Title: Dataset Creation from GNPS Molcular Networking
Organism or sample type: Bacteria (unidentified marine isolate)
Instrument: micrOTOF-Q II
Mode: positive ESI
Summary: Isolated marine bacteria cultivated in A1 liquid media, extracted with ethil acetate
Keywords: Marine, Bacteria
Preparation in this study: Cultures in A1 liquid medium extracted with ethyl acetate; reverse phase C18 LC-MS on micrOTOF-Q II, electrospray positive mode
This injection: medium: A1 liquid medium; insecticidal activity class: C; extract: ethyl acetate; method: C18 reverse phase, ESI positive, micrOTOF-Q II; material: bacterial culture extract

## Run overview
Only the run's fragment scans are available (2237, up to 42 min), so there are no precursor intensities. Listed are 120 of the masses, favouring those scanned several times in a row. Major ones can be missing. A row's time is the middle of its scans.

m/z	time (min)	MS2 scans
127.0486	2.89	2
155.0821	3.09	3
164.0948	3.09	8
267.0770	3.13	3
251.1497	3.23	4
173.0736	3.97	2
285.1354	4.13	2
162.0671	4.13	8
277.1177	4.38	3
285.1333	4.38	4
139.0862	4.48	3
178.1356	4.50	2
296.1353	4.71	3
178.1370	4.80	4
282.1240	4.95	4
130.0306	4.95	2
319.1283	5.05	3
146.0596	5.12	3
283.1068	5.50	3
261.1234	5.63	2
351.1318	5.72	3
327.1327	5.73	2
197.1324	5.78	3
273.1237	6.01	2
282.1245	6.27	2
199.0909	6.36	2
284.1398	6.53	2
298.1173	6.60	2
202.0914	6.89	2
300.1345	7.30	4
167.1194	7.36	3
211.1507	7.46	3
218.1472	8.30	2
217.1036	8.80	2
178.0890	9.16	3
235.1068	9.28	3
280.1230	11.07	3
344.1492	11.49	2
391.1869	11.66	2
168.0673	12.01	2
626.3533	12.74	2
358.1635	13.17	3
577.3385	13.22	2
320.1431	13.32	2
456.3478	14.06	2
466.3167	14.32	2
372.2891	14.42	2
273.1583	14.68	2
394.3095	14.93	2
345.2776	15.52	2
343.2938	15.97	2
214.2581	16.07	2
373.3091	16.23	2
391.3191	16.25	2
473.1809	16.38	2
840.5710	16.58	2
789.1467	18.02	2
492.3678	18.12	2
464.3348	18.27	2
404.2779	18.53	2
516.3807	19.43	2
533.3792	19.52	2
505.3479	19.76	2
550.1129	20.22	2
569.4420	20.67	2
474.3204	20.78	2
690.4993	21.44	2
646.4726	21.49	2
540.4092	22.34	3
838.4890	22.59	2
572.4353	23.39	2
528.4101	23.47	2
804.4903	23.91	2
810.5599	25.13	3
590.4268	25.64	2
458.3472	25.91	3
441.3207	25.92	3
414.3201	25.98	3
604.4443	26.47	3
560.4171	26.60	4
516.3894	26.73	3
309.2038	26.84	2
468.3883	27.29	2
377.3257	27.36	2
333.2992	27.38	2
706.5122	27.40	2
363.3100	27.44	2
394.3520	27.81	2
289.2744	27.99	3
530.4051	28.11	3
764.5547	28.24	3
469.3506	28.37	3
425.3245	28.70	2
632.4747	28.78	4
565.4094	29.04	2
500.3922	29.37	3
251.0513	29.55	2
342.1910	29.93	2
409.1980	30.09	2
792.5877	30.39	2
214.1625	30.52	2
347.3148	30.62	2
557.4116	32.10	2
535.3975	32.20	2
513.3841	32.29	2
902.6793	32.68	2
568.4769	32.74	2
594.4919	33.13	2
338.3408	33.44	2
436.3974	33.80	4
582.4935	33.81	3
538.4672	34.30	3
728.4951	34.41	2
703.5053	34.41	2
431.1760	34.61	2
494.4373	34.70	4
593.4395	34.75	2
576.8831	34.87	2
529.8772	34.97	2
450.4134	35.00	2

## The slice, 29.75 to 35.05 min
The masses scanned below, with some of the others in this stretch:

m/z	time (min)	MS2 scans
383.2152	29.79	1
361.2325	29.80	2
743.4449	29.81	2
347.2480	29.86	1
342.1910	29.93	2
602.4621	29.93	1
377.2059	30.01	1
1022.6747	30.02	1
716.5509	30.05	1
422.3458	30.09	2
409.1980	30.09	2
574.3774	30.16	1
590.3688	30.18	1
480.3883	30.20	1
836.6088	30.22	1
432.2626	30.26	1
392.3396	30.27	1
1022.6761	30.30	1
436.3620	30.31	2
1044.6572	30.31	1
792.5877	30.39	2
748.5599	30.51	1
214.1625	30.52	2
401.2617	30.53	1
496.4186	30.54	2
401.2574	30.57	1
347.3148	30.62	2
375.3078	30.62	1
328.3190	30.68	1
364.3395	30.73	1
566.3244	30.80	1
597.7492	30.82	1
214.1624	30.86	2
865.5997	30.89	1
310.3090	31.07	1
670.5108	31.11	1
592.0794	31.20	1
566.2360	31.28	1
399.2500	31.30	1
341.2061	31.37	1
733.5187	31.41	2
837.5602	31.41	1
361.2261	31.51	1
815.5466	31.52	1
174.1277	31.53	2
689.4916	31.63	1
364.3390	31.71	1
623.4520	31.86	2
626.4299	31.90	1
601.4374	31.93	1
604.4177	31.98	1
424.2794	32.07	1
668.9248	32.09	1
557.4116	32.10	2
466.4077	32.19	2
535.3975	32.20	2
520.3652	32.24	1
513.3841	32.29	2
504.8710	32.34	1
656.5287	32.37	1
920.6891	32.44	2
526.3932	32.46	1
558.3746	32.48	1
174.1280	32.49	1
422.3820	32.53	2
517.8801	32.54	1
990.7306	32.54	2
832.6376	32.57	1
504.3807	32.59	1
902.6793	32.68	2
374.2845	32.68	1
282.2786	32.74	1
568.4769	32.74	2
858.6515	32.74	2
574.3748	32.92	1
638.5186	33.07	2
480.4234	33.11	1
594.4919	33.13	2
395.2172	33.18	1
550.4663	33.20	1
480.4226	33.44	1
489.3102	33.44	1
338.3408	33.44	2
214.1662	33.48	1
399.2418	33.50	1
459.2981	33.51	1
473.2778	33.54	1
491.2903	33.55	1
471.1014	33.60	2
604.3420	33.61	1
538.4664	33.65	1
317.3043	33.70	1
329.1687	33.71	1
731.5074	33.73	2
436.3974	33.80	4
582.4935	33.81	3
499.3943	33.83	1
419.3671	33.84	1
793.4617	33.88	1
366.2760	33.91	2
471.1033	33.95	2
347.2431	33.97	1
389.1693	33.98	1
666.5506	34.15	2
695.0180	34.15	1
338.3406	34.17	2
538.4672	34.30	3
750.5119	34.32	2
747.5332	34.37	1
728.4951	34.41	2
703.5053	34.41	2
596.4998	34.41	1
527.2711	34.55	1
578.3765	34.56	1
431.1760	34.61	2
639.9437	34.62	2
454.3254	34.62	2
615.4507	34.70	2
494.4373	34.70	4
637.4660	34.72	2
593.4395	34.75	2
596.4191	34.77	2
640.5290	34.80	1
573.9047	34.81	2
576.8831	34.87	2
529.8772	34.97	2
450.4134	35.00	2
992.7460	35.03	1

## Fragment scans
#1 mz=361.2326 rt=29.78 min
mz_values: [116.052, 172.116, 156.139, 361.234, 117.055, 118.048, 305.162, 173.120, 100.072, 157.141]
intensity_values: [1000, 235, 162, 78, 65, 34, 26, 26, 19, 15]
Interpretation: Best ion formula, uncertain: C18H37N2OS2+. Estimated probability 0.57.
Possible structures for C18H36N2OS2 [M+H]+ (probability):
  CCCCN(CCCC)C(=S)OC(=S)N(CCCC)CCCC (in silico) (0.14)
  something else (0.86)
Assigned peaks:
  m/z 116.052 C5H10NS+
  m/z 156.139 C9H18NO+
  m/z 172.116 C9H18NS+
  m/z 361.234 precursor

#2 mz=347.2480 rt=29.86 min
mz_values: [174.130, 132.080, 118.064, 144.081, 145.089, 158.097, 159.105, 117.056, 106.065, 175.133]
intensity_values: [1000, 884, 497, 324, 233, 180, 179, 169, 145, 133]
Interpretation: The ion at 174.130 would be the monomer if this is a proton-bound dimer. Candidate ion formulas, none certain: C16H35N4O2S+ 0.11.

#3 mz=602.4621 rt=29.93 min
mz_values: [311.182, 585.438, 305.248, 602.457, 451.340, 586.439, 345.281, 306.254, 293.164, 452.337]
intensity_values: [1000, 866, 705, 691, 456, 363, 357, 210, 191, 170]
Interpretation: Best ion formula, uncertain: C33H64NO8+. Estimated probability 0.65.
Assigned peaks:
  m/z 305.248 C20H33O2+
  m/z 311.182 C17H27O5+
  m/z 585.438 C33H61O8+
  m/z 602.457 precursor

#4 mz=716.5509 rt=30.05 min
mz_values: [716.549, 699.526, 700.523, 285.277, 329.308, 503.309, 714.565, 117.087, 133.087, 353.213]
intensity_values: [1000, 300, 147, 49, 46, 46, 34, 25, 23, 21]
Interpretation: Mass differences fit NH3 to 699.526. Candidate ion formulas, none certain: C42H74N3O6+ 0.11.

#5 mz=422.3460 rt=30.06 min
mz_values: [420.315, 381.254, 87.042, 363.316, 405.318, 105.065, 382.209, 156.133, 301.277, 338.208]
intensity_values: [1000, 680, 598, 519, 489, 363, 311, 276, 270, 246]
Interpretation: Mass differences fit NH3 to 405.318. By mass alone: 87.042 C4H7O2+.

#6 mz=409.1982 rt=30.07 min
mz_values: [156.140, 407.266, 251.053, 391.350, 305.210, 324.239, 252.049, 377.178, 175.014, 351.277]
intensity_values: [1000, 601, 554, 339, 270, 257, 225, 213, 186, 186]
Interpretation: Unknown.

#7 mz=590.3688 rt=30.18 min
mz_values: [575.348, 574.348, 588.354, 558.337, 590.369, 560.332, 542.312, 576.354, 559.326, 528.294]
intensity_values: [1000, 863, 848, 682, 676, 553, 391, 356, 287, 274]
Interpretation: Mass differences fit CH5N to 559.326, CH4O to 558.337. Candidate ion formulas, none certain: C33H52NO8+ 0.77. The first would be C33H51NO8 as [M+H]+. If C33H52NO8+: fragment formulas: 559.326 C32H47O8+, 558.337 C32H48NO7+, 542.312 C31H44NO7+, 528.294 C30H42NO7+.

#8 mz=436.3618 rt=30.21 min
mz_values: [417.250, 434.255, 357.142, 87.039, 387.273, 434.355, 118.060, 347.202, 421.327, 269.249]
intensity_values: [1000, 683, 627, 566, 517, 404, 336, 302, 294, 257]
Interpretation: Not annotated.

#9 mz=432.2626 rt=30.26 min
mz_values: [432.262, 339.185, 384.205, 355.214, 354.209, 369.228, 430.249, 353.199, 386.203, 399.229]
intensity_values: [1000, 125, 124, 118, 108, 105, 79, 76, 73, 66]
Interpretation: Candidate ion formulas, none certain: C27H34N3O2+ 0.12.

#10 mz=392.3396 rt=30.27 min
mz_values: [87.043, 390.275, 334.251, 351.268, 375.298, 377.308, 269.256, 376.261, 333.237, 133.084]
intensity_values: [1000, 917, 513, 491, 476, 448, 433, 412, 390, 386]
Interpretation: By mass alone: 87.043 C4H7O2+.

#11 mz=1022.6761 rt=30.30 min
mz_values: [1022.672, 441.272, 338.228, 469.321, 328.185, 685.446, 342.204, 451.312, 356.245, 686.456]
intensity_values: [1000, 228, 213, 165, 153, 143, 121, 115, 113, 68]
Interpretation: Likely formula C52H91N7O13 ([M+H]+, ion C52H92N7O13+). Estimated probability 0.97. Class: Peptidomimetics.
Possible structures for C52H91N7O13 [M+H]+ (probability):
  CCC(C)C1NC(=O)C(CC(C)C)NC(=O)C(CC(=O)O)NC(=O)C(C(C)C)NC(=O)C(CC(C)C)NC(=O)C(CC(C)C)NC(=O)C(CCC(=O)O)NC(=O)CC(CCCCCCCCC(C)C)OC1=O (0.09)
  Surfactin B, CC(C)CCCCCCCCC1CC(=O)NC(CCC(=O)O)C(=O)NC(CC(C)C)C(=O)NC(CC(C)C)C(=O)NC(C(C)C)C(=O)NC(CC(=O)O)C(=O)NC(CC(C)C)C(=O)NC(CC(C)C)C(=O)O1 (0.07)
  Surfactin, CCCCCCCCCCCC1CC(=O)NC(CCC(=O)O)C(=O)NC(CC(C)C)C(=O)NC(CC(C)C)C(=O)NC(C(C)C)C(=O)NC(CC(=O)O)C(=O)NC(CC(C)C)C(=O)NC(CC(C)C)C(=O)O1 (0.03)
  something else (0.81)

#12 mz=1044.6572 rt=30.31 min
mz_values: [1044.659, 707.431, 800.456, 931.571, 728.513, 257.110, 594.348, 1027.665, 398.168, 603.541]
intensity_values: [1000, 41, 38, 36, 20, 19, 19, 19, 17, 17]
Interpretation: Elutes with scan 11, and the two masses fit one molecule, C52H91N7O13, as [M+H]+ there and [M+Na]+ here. [M+Na]+ of C52H91N7O13; a weak lead is Surfactin B, CC(C)CCCCCCCCC1CC(=O)NC(CCC(=O)O)C(=O)NC(CC(C)C)C(=O)NC(CC(C)C)C(=O)NC(C(C)C)C(=O)NC(CC(=O)O)C(=O)NC(CC(C)C)C(=O)NC(CC(C)C)C(=O)O1 or something close to it. Estimated probability 0.58.

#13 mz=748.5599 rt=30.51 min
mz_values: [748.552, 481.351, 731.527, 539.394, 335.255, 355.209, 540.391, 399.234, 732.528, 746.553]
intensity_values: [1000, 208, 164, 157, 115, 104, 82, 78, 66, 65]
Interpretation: Mass differences fit NH3 to 731.527. Candidate ion formulas, none certain: C44H79NO6P+ 0.13.

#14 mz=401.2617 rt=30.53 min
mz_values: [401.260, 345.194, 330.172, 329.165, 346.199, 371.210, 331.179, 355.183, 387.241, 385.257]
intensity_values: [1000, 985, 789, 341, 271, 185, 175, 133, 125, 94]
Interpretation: Best ion formula, uncertain: C27H33N2O+. Estimated probability 0.51.
Assigned peaks:
  m/z 329.165 C22H21N2O+
  m/z 331.179 C22H23N2O+
  m/z 345.194 C23H25N2O+
  m/z 371.210 C25H27N2O+
  m/z 387.241 C26H31N2O+
  m/z 401.260 precursor

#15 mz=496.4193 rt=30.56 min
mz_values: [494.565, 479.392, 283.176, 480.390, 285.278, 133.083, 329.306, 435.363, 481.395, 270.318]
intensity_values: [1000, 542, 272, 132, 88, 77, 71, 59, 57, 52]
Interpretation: Likely formula C26H54O7 ([M+NH4]+, ion C26H58NO7+).

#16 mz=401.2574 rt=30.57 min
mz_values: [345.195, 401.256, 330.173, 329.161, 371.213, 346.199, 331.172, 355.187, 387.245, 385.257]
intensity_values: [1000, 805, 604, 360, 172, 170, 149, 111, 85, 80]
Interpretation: Best ion formula, uncertain: C27H33N2O+. Estimated probability 0.51.
Assigned peaks:
  m/z 329.161 C22H21N2O+
  m/z 345.195 C23H25N2O+
  m/z 371.213 C25H27N2O+
  m/z 387.245 C26H31N2O+
  m/z 401.256 precursor

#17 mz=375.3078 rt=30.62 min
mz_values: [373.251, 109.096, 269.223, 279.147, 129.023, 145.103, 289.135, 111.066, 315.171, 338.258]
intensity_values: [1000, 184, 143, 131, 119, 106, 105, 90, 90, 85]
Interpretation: Not annotated.

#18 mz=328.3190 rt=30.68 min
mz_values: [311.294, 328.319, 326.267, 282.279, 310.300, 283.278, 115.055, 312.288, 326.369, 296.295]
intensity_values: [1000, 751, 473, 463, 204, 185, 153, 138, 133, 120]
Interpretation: Best ion formula, uncertain: C20H42NO2+. Estimated probability 0.59.
Assigned peaks:
  m/z 282.279 C18H36NO+
  m/z 296.295 C19H38NO+
  m/z 311.294 C20H39O2+
  m/z 312.288 C19H38NO2+
  m/z 328.319 precursor

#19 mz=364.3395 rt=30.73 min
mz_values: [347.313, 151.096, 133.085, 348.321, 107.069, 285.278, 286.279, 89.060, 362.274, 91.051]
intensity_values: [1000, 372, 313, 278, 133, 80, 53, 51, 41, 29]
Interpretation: Likely formula C20H42O4 ([M+NH4]+, ion C20H46NO4+). Estimated probability 0.95.
Possible structures for C20H42O4 [M+NH4]+ (probability):
  2-[2-(2-tetradecoxyethoxy)ethoxy]ethanol, CCCCCCCCCCCCCCOCCOCCOCCO (0.47)
  something else (0.53)
Assigned peaks:
  m/z 107.069 C4H11O3+
  m/z 151.096 C6H15O4+
  m/z 285.278 C18H37O2+
  m/z 347.313 C20H43O4+

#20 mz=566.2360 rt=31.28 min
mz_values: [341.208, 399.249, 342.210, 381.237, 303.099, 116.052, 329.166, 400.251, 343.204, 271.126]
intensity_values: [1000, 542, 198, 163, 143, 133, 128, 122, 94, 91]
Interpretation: Candidate ion formulas, none certain: C26H36N3O11+ 0.16.

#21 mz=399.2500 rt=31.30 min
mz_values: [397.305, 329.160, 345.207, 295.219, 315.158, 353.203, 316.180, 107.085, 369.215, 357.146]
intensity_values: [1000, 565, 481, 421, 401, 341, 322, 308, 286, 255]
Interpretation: Mass differences fit C2H6O to 353.203.

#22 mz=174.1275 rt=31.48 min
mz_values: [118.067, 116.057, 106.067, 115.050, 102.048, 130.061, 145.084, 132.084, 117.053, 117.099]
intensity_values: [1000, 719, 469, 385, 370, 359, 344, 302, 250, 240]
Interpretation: Likely formula C12H15N ([M+H]+, ion C12H16N+). Much of the strong signal is not assigned to this ion.

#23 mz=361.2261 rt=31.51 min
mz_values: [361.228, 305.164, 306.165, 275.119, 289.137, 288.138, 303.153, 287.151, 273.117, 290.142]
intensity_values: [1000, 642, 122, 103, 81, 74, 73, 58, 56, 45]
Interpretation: Likely formula C24H28N2O ([M+H]+, ion C24H29N2O+). Estimated probability 0.79.
Assigned peaks:
  m/z 275.119 C18H15N2O+
  m/z 287.151 C20H19N2+
  m/z 288.138 C20H18NO+
  m/z 305.164 C20H21N2O+
  m/z 361.228 precursor

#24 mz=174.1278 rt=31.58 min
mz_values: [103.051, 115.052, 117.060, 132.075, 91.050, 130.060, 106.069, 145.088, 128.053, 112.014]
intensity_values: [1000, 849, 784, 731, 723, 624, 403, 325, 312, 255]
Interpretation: Likely formula C12H15N ([M+H]+, ion C12H16N+). Much of the strong signal is not assigned to this ion.

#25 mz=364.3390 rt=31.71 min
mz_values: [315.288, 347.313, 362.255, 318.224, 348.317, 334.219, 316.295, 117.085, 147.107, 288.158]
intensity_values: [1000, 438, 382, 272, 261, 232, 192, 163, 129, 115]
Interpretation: Mass differences fit NH3 to 347.313.

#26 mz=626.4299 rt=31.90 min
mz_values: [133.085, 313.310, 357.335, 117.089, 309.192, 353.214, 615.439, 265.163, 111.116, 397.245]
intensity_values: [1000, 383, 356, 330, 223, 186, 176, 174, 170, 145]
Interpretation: By mass alone: 111.116 C8H15+. Candidate ion formulas, none certain: C34H60NO9+ 0.12.

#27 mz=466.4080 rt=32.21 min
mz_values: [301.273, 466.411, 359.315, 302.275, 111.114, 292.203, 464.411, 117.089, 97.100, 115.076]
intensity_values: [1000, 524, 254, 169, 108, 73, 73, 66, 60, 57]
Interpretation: Likely formula C25H52O6 ([M+NH4]+, ion C25H56NO6+). Much of the strong signal is not assigned to this ion.

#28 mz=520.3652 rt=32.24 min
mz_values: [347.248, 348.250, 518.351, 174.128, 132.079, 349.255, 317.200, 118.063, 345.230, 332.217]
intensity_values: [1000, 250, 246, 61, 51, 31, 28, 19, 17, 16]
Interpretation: Candidate ion formulas, none certain: C27H54NO6S+ 0.09.

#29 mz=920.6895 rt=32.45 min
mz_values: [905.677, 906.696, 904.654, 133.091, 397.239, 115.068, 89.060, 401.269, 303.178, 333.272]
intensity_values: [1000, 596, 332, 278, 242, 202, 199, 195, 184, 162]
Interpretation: By mass alone: 89.060 C4H9O2+. Commonly read as 89.060 (polyethylene glycol unit), though other structures fit.

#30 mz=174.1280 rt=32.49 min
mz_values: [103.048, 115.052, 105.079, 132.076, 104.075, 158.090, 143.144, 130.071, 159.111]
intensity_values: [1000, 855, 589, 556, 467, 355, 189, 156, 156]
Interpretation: Unassigned.

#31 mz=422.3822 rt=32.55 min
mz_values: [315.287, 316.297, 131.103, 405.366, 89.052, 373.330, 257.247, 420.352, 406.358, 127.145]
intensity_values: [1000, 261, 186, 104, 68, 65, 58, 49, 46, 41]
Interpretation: Likely formula C23H48O5 ([M+NH4]+, ion C23H52NO5+). Much of the strong signal is not assigned to this ion.

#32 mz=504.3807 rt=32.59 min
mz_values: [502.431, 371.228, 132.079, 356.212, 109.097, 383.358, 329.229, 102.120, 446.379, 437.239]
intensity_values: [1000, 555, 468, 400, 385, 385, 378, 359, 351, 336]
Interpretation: Unknown.

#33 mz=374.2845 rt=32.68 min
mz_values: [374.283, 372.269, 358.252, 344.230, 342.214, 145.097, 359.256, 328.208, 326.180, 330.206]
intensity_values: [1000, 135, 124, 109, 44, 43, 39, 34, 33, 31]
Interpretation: Best ion formula, uncertain: C27H36N+.

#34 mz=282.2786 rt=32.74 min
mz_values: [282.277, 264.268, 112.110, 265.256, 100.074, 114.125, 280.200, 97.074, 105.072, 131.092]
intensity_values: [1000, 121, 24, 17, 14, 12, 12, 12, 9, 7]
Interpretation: Likely formula C18H35NO ([M+H]+, ion C18H36NO+). Estimated probability 0.74.
Assigned peaks:
  m/z 100.074 C5H10NO+
  m/z 264.268 C18H34N+
  m/z 282.277 precursor

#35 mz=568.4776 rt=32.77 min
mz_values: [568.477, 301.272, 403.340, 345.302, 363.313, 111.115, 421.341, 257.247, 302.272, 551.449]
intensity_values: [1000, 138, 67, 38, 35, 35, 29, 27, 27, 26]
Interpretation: Best ion formula, uncertain: C30H66NO8+. Estimated probability 0.84. Class: Organooxygen compounds.
Assigned peaks:
  m/z 111.115 C8H15+
  m/z 257.247 C16H33O2+
  m/z 301.272 C18H37O3+
  m/z 551.449 C30H63O8+
  m/z 568.477 precursor

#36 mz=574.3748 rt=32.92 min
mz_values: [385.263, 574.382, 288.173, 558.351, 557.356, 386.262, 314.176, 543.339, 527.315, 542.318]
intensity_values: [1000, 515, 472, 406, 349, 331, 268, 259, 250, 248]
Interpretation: Unknown.

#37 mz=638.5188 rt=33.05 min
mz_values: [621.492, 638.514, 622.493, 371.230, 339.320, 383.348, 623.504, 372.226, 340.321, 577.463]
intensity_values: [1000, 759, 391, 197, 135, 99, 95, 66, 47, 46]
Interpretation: The ion is C34H72NO9+. Estimated probability 0.94.
Assigned peaks:
  m/z 371.230 C16H35O9+
  m/z 577.463 C32H65O8+
  m/z 621.492 C34H69O9+
  m/z 638.514 precursor

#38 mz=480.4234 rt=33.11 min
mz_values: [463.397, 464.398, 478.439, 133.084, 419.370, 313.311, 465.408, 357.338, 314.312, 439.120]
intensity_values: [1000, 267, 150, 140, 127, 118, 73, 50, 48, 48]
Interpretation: [M+NH4]+ of C26H54O6; a weak lead is 2-[2-[2-[2-(2-hexadecoxyethoxy)ethoxy]ethoxy]ethoxy]ethanol, CCCCCCCCCCCCCCCCOCCOCCOCCOCCOCCO or something close to it. Estimated probability 0.52.
Assigned peaks:
  m/z 419.370 C24H51O5+
  m/z 463.397 C26H55O6+

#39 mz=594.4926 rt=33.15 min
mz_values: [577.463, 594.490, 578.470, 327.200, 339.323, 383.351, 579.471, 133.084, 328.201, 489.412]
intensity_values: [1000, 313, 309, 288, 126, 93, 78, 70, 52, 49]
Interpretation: [M+NH4]+ of C32H64O8; a weak lead is CCCCCCCCC=CCCCCCCCCOCCOCCOCCOCCOCCOCCOCCO or something close to it. Estimated probability 0.56.
Assigned peaks:
  m/z 327.200 C14H31O8+
  m/z 489.412 C28H57O6+
  m/z 577.463 C32H65O8+
  m/z 594.490 precursor

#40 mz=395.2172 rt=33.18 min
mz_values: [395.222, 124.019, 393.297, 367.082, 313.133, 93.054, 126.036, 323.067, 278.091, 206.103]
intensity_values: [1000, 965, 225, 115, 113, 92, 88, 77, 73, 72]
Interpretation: By mass alone: 93.054 C3H9O3+.

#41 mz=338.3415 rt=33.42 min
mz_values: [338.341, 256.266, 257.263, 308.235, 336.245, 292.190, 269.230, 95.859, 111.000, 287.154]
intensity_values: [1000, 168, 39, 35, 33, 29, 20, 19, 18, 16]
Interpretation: The ion is C22H44NO+. A better scan would help confirm this.

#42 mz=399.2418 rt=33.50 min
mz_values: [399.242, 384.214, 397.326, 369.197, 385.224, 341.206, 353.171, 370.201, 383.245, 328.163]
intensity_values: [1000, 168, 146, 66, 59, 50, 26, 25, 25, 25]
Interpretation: Unassigned.

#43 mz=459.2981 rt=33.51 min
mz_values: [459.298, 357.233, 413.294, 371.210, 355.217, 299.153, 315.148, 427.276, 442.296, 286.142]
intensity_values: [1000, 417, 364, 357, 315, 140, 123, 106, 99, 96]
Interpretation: Candidate ion formulas, none certain: C23H44N2O5P+ 0.44; C30H39N2O2+ 0.26.

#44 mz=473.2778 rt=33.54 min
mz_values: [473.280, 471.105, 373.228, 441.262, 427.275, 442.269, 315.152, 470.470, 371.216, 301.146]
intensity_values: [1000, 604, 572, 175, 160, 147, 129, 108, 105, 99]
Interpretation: Unknown.

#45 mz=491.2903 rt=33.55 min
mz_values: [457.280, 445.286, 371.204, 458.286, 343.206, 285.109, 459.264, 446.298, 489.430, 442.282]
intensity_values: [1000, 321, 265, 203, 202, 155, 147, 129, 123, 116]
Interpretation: Mass differences fit CH4O to 459.264, CH2O2 to 445.286.

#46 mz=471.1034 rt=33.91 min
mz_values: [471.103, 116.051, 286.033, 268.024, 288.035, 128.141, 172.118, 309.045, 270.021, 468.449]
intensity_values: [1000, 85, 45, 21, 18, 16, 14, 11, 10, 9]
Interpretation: Mass differences fit C6H10O5 to 309.045, C8H13NO5 to 268.024. By mass alone: 128.141 C8H18N+. Candidate ion formulas, none certain: C14H25N4O10P2+ 0.19.

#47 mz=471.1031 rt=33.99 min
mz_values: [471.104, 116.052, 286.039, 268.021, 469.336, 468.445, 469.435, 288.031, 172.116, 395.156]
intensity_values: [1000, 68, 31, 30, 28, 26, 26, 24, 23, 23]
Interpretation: Mass differences fit C8H13NO5 to 268.021.

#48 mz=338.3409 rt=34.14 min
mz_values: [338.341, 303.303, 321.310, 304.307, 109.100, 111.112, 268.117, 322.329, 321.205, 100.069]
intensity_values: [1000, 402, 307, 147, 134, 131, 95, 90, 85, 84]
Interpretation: Best ion formula, uncertain: C22H44NO+. A better scan would help confirm this.

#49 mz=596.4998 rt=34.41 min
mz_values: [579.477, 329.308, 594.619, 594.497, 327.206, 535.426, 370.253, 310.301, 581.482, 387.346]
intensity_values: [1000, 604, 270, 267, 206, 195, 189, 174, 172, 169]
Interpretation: Candidate ion formulas, none certain: C34H66N3O5+ 0.15.

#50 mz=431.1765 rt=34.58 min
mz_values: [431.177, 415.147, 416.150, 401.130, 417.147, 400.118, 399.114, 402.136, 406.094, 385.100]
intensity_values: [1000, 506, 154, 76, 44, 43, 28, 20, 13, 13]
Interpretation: Tentatively CC(C)(C)c1ccc2oc(-c3ccc(-c4nc5cc(C(C)(C)C)ccc5o4)s3)nc2c1 (C26H26N2O2S, [M+H]+). Estimated probability 0.58.
Possible structures for C26H26N2O2S [M+H]+ (probability):
  CC(C)(C)c1ccc2oc(-c3ccc(-c4nc5cc(C(C)(C)C)ccc5o4)s3)nc2c1 (0.58)
  CC1(C)CCN2CCC(C)(C)c3c2c1cc1cc(-c2nc4ccccc4s2)c(=O)oc31 (0.05)
  something else (0.37)
Assigned peaks:
  m/z 401.130 C24H21N2O2S+
  m/z 415.147 C25H23N2O2S+
  m/z 431.177 precursor

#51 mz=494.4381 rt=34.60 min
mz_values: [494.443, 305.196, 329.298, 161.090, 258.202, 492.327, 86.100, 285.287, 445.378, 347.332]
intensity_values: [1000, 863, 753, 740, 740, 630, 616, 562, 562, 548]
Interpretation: By mass alone: 161.090 C6H13N2O3+.

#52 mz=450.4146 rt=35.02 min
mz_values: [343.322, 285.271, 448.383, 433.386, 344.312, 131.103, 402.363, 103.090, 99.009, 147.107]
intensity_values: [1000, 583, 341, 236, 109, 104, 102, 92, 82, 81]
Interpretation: Mass differences fit NH3 to 433.386.

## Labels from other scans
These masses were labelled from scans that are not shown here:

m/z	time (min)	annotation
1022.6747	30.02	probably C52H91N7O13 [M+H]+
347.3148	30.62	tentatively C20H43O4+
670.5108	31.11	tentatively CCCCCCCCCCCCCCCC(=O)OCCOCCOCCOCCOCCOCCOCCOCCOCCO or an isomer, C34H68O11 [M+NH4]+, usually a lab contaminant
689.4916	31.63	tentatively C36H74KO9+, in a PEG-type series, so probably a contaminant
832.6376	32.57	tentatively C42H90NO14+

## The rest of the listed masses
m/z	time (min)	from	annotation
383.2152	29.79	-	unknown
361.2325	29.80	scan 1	tentatively C18H37N2OS2+
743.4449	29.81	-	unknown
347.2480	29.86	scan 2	unknown
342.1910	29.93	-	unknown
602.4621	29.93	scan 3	tentatively C33H64NO8+
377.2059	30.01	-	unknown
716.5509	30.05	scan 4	unknown
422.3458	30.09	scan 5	unknown
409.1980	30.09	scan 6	unknown
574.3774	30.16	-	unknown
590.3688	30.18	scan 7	unknown
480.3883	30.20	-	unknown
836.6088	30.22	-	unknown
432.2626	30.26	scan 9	unknown
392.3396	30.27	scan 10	unknown
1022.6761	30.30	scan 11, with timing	probably [M+H]+ of the molecule that gives 1044.6572 (tentatively Surfactin B or an isomer)
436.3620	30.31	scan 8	unknown
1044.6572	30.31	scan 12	tentatively Surfactin B or an isomer, C52H91N7O13 [M+Na]+
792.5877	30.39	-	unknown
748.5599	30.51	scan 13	unknown
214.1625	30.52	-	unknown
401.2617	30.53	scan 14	tentatively C27H33N2O+
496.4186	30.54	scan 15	probably C26H54O7 [M+NH4]+
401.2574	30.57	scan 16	tentatively C27H33N2O+
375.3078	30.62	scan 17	unknown
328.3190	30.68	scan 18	tentatively C20H42NO2+
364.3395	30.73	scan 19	probably C20H42O4 [M+NH4]+
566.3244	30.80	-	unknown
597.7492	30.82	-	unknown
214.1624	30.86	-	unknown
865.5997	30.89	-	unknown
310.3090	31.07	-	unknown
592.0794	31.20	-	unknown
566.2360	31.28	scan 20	unknown
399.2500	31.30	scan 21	unknown
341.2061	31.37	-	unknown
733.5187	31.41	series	likely an ethoxylated polymer, one of a series with steps of C2H4O
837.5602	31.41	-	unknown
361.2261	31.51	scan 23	probably C24H28N2O [M+H]+
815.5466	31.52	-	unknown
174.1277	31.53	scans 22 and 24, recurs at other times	probably C12H15N [M+H]+ (the spectrum may be mixed) (perhaps background, or a peak's tail)
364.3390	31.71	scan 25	unknown
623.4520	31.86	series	likely an ethoxylated polymer, one of a series with steps of C2H4O
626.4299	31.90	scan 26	unknown
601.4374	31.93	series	likely an ethoxylated polymer, one of a series with steps of C2H4O
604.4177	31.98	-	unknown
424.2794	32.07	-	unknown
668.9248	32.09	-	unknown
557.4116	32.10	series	likely an ethoxylated polymer, one of a series with steps of C2H4O
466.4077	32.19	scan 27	probably C25H52O6 [M+NH4]+ (the spectrum may be mixed)
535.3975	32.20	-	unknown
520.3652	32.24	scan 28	unknown
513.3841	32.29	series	likely an ethoxylated polymer, one of a series with steps of C2H4O
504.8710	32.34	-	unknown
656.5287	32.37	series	likely an ethoxylated polymer, one of a series with steps of C2H4O
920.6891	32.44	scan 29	unknown
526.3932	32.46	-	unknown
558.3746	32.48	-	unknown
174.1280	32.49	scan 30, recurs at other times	unknown (perhaps background, or a peak's tail)
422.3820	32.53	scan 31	probably C23H48O5 [M+NH4]+ (the spectrum may be mixed)
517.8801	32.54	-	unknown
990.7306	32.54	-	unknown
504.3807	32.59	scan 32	unknown
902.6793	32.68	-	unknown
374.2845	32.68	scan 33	tentatively C27H36N+
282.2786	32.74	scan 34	probably C18H35NO [M+H]+
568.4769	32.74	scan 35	tentatively C30H66NO8+, in a PEG-type series, so probably a contaminant
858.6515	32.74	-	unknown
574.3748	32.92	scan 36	unknown
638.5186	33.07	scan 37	C34H72NO9+
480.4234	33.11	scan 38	tentatively 2-[2-[2-[2-(2-hexadecoxyethoxy)ethoxy]ethoxy]ethoxy]ethanol or an isomer, C26H54O6 [M+NH4]+, usually a lab contaminant
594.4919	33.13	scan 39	tentatively CCCCCCCCC=CCCCCCCCCOCCOCCOCCOCCOCCOCCOCCO or an isomer, C32H64O8 [M+NH4]+, usually a lab contaminant
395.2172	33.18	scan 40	unknown
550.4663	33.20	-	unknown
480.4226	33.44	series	likely an ethoxylated polymer, one of a series with steps of C2H4O
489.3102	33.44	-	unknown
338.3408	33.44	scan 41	probably C22H44NO+
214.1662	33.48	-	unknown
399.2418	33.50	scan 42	unknown
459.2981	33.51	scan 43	unknown
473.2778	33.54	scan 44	unknown
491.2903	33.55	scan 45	unknown
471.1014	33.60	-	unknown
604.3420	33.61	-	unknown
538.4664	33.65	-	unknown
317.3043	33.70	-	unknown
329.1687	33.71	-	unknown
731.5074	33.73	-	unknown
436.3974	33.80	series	likely an ethoxylated polymer, one of a series with steps of C2H4O
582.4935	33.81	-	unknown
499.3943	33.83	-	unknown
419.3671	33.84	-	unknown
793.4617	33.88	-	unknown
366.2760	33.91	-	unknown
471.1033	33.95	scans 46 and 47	unknown
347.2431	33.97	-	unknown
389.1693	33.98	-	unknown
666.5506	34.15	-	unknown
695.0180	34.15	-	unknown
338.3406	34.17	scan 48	tentatively C22H44NO+
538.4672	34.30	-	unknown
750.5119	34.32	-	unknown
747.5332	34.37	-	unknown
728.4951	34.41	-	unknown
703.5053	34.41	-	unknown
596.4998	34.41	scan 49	unknown
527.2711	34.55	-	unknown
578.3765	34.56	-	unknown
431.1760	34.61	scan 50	tentatively CC(C)(C)c1ccc2oc(-c3ccc(-c4nc5cc(C(C)(C)C)ccc5o4)s3)nc2c1, C26H26N2O2S [M+H]+, usually a lab contaminant
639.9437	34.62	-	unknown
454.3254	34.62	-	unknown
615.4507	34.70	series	likely an ethoxylated polymer, one of a series with steps of C2H4O
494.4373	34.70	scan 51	unknown
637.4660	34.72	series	likely an ethoxylated polymer, one of a series with steps of C2H4O
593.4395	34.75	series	likely an ethoxylated polymer, one of a series with steps of C2H4O
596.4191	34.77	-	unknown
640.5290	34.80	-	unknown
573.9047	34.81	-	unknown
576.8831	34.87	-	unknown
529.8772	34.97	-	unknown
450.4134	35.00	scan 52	unknown
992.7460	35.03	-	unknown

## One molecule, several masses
- At 30.31 min, 2 masses probably come from one molecule, tentatively Surfactin B or an isomer (C52H91N7O13): 1044.6572 [M+Na]+ and 1022.6761 [M+H]+.